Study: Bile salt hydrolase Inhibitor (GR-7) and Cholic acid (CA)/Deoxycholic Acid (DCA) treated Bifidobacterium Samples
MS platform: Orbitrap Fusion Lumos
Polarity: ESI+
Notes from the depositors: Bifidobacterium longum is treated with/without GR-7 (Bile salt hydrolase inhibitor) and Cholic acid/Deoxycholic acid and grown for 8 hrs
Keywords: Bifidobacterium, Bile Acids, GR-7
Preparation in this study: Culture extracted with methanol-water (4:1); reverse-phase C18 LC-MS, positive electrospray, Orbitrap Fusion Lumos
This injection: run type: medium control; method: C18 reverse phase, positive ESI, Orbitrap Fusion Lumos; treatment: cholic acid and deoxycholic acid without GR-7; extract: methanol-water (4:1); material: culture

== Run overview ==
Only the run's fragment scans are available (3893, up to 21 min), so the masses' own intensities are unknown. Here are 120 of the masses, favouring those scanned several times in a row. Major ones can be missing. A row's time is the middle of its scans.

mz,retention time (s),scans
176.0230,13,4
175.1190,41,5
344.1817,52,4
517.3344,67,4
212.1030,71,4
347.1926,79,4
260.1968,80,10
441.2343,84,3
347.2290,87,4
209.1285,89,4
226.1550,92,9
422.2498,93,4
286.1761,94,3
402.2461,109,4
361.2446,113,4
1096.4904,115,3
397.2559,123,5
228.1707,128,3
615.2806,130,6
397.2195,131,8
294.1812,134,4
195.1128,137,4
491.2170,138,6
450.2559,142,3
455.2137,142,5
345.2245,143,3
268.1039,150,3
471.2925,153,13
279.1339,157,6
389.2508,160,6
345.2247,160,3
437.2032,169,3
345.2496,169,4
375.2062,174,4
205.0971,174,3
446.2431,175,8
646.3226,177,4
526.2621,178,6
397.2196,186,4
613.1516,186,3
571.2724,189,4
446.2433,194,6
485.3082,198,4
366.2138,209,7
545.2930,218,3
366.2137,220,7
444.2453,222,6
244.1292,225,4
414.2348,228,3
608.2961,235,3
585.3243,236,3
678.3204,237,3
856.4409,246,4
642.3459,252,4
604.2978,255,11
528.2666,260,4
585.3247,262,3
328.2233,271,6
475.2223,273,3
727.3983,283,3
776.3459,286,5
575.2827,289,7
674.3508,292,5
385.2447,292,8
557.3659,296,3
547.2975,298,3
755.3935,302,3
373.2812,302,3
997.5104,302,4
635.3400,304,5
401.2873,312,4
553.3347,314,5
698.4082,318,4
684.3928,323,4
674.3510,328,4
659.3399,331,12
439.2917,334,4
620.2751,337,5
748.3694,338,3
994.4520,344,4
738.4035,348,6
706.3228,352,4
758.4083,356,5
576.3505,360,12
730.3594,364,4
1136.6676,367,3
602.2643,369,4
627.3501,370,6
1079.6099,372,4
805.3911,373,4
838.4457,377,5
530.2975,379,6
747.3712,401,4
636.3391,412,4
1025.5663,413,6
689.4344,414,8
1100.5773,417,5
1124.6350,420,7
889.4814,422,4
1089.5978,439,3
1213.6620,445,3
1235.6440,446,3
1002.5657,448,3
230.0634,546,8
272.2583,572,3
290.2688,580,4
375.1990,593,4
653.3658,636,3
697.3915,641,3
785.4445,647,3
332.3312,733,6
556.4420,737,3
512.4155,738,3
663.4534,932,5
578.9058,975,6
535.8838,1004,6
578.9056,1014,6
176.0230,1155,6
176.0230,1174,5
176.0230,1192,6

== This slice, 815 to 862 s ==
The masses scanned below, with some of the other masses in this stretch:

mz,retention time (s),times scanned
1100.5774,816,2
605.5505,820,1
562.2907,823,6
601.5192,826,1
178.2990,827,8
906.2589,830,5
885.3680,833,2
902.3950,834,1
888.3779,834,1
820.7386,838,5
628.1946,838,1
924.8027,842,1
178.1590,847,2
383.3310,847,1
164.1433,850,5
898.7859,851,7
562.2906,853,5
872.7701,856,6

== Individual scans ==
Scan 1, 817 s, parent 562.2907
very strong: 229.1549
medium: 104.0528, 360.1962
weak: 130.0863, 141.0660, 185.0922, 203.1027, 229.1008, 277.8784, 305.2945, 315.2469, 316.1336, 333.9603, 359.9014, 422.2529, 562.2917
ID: Ion C24H44N5O8S+, likely [M+H]+ of C24H43N5O8S; structure open. Confidence 0.89.
Peak assignments:
  562.2917 = precursor
  229.1549 = C11H21N2O3+
  203.1027 = C8H15N2O4+
  185.0922 = C8H13N2O3+
  130.0863 = C6H12NO2+
  104.0528 = C4H10NS+

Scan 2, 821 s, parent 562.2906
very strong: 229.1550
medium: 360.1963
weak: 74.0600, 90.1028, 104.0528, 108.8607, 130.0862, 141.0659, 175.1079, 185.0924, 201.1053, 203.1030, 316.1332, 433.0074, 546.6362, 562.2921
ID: Ion C24H44N5O8S+, likely [M+H]+ of C24H43N5O8S; structure open. Confidence 0.90.
Peak assignments:
  562.2921 = precursor
  229.1550 = C11H21N2O3+
  203.1030 = C8H15N2O4+
  185.0924 = C8H13N2O3+
  104.0528 = C4H10NS+

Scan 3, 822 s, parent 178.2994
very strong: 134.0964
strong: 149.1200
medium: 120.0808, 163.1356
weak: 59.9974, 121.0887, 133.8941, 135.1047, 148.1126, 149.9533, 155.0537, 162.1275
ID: Not annotated.

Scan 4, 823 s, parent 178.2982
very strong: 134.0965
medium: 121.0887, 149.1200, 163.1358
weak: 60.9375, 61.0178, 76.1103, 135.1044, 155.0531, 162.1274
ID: Unknown.

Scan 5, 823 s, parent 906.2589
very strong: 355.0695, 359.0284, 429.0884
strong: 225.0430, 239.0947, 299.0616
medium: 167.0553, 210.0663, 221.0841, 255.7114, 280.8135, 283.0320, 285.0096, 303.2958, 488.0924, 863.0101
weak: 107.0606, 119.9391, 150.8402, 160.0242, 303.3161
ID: Likely siloxane background ion. Confidence 0.95.

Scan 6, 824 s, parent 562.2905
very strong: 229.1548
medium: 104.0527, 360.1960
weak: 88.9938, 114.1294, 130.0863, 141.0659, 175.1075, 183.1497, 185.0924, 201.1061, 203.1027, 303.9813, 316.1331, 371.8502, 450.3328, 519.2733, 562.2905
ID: Ion C24H44N5O8S+, likely [M+H]+ of C24H43N5O8S; structure open. Confidence 0.90.
Peak assignments:
  562.2905 = precursor
  316.1331 = C13H22N3O4S+
  229.1548 = C11H21N2O3+
  185.0924 = C8H13N2O3+
  104.0527 = C4H10NS+

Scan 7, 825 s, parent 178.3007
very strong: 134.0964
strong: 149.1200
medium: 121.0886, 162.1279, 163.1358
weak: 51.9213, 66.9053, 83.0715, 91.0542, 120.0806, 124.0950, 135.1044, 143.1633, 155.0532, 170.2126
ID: Not annotated.

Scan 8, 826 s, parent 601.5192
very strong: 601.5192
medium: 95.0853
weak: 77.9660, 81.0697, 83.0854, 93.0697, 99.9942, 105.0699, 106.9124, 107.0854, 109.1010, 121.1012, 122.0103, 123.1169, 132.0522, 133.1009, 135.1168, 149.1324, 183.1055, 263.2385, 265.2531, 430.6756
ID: Ion C39H69O4+, likely [M+H-H2O]+ of C39H70O5; structure open. Confidence 0.90.
Peak assignments:
  601.5192 = precursor
  265.2531 = C18H33O+
  149.1324 = C11H17+
  135.1168 = C10H15+
  133.1009 = C10H13+
  123.1169 = C9H15+
  121.1012 = C9H13+
  109.1010 = C8H13+
  107.0854 = C8H11+
  105.0699 = C8H9+
  95.0853 = C7H11+
  93.0697 = C7H9+
  83.0854 = C6H11+
  81.0697 = C6H9+

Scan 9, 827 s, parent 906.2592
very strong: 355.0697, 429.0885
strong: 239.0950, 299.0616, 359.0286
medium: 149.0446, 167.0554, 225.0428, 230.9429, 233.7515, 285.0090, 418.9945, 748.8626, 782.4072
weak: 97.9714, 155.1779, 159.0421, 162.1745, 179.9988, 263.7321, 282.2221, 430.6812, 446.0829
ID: Likely siloxane background ion. Confidence 0.95.

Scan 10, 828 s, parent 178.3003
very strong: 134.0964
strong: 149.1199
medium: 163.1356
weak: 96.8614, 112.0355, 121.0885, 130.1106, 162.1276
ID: No annotation.

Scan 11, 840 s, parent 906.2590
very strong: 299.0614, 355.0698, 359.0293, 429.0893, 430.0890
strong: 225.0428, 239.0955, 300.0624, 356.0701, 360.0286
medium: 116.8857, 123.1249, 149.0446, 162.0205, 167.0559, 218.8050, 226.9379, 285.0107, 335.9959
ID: Likely siloxane background ion. Confidence 0.95.

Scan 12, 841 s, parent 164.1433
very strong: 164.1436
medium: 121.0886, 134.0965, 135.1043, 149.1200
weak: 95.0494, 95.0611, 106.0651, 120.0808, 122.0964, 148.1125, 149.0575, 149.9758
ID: Ion C11H18N+, likely [M+H]+ of C11H17N; structure open. Confidence 0.97. Likely class: Pyridines and derivatives.
Peak assignments:
  164.1436 = precursor
  149.1200 = C10H15N+•
  148.1125 = C10H14N+
  135.1043 = C9H13N+•
  134.0965 = C9H12N+
  122.0964 = C8H12N+
  121.0886 = C8H11N+•
  120.0808 = C8H10N+
  106.0651 = C7H8N+

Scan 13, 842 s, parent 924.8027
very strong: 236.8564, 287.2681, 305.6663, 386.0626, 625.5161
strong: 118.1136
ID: Best ion formula, uncertain: C59H106NO6+. Some main peaks are unassigned, so the spectrum may be mixed.

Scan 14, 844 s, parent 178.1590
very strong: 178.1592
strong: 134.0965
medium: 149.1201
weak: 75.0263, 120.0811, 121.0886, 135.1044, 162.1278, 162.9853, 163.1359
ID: Ion C12H20N+, likely [M+H]+ of C12H19N; structure open. Confidence 0.76.
Peak assignments:
  178.1592 = precursor
  163.1359 = C11H17N+•
  162.1278 = C11H16N+
  149.1201 = C10H15N+•
  134.0965 = C9H12N+
  120.0811 = C8H10N+

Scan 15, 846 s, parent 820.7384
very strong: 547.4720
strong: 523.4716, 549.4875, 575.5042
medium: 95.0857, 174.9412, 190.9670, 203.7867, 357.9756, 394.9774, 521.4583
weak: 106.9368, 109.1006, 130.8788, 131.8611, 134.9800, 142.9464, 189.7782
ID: triacylglycerol; TG 48:2; C51H94O6; [M+NH4]+.
Peak assignments:
  575.5042 = C37H67O4+
  549.4875 = C35H65O4+
  547.4720 = C35H63O4+
  523.4716 = C33H63O4+
  109.1006 = C8H13+
  95.0857 = C7H11+

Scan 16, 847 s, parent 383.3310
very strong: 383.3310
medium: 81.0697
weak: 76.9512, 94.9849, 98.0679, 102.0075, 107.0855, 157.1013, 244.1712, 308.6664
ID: Tentative formulas, best first: C27H43O+, score 0.66. Under C27H43O+: assigned ions: 157.1013 C12H13+, 107.0855 C8H11+, 81.0697 C6H9+.

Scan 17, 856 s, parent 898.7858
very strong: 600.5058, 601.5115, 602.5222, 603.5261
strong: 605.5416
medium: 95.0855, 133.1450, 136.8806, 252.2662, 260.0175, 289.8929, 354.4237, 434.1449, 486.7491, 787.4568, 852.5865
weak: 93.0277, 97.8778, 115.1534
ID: The ion is C57H104NO6+.

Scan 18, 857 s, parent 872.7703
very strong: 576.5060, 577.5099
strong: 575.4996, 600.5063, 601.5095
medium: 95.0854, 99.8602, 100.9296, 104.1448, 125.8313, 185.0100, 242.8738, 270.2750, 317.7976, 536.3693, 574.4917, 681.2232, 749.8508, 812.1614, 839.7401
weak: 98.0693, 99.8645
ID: The ion is C55H102NO6+.

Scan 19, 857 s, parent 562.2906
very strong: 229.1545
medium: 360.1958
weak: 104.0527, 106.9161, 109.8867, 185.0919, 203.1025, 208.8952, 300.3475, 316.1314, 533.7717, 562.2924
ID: Ion C24H44N5O8S+, likely [M+H]+ of C24H43N5O8S; structure open. Confidence 0.88.
Peak assignments:
  562.2924 = precursor
  316.1314 = C13H22N3O4S+
  229.1545 = C11H21N2O3+
  203.1025 = C8H15N2O4+
  185.0919 = C8H13N2O3+
  104.0527 = C4H10NS+

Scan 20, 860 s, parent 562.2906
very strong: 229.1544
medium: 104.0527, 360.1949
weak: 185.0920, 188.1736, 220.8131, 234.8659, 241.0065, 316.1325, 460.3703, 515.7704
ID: Ion C24H44N5O8S+, likely [M+H]+ of C24H43N5O8S; structure open. Confidence 0.87.
Peak assignments:
  360.1949 = C16H30N3O4S+
  316.1325 = C13H22N3O4S+
  229.1544 = C11H21N2O3+
  185.0920 = C8H13N2O3+
  104.0527 = C4H10NS+

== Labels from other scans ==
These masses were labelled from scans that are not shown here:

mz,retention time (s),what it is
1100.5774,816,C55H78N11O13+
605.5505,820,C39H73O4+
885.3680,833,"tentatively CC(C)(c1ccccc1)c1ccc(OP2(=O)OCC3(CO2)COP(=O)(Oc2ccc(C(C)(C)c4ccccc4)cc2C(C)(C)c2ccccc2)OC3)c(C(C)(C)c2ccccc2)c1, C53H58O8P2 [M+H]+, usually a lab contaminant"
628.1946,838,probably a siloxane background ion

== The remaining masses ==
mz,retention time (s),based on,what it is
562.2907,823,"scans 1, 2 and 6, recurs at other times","probably C24H43N5O8S [M+H]+ (perhaps background, or a peak's tail)"
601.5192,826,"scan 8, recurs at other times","probably C39H70O5 [M+H-H2O]+ (perhaps background, or a peak's tail)"
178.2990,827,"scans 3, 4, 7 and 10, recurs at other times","not assigned (perhaps background, or a peak's tail)"
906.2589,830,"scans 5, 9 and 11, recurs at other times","probably a siloxane background ion (perhaps background, or a peak's tail)"
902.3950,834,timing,"probably [M+NH4]+ of the molecule that gives 885.3680 (C53H58O8P2), usually a lab contaminant"
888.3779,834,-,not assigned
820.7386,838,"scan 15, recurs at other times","TG 48:2, C51H94O6 [M+NH4]+ (perhaps background, or a peak's tail)"
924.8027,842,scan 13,tentatively C59H106NO6+ (the spectrum may be mixed)
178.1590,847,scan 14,probably C12H19N [M+H]+
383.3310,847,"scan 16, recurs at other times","not assigned (perhaps background, or a peak's tail)"
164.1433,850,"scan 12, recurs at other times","probably C11H17N [M+H]+ (perhaps background, or a peak's tail)"
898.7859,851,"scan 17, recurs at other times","probably C57H104NO6+ (perhaps background, or a peak's tail)"
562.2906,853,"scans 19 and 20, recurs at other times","probably C24H43N5O8S [M+H]+ (perhaps background, or a peak's tail)"
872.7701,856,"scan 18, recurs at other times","probably C55H102NO6+ (perhaps background, or a peak's tail)"

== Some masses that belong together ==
- At 833 s, 2 masses probably come from one molecule, tentatively CC(C)(c1ccccc1)c1ccc(OP2(=O)OCC3(CO2)COP(=O)(Oc2ccc(C(C)(C)c4ccccc4)cc2C(C)(C)c2ccccc2)OC3)c(C(C)(C)c2ccccc2)c1 (C53H58O8P2), usually a lab contaminant: 885.3680 [M+H]+ and 902.3950 [M+NH4]+.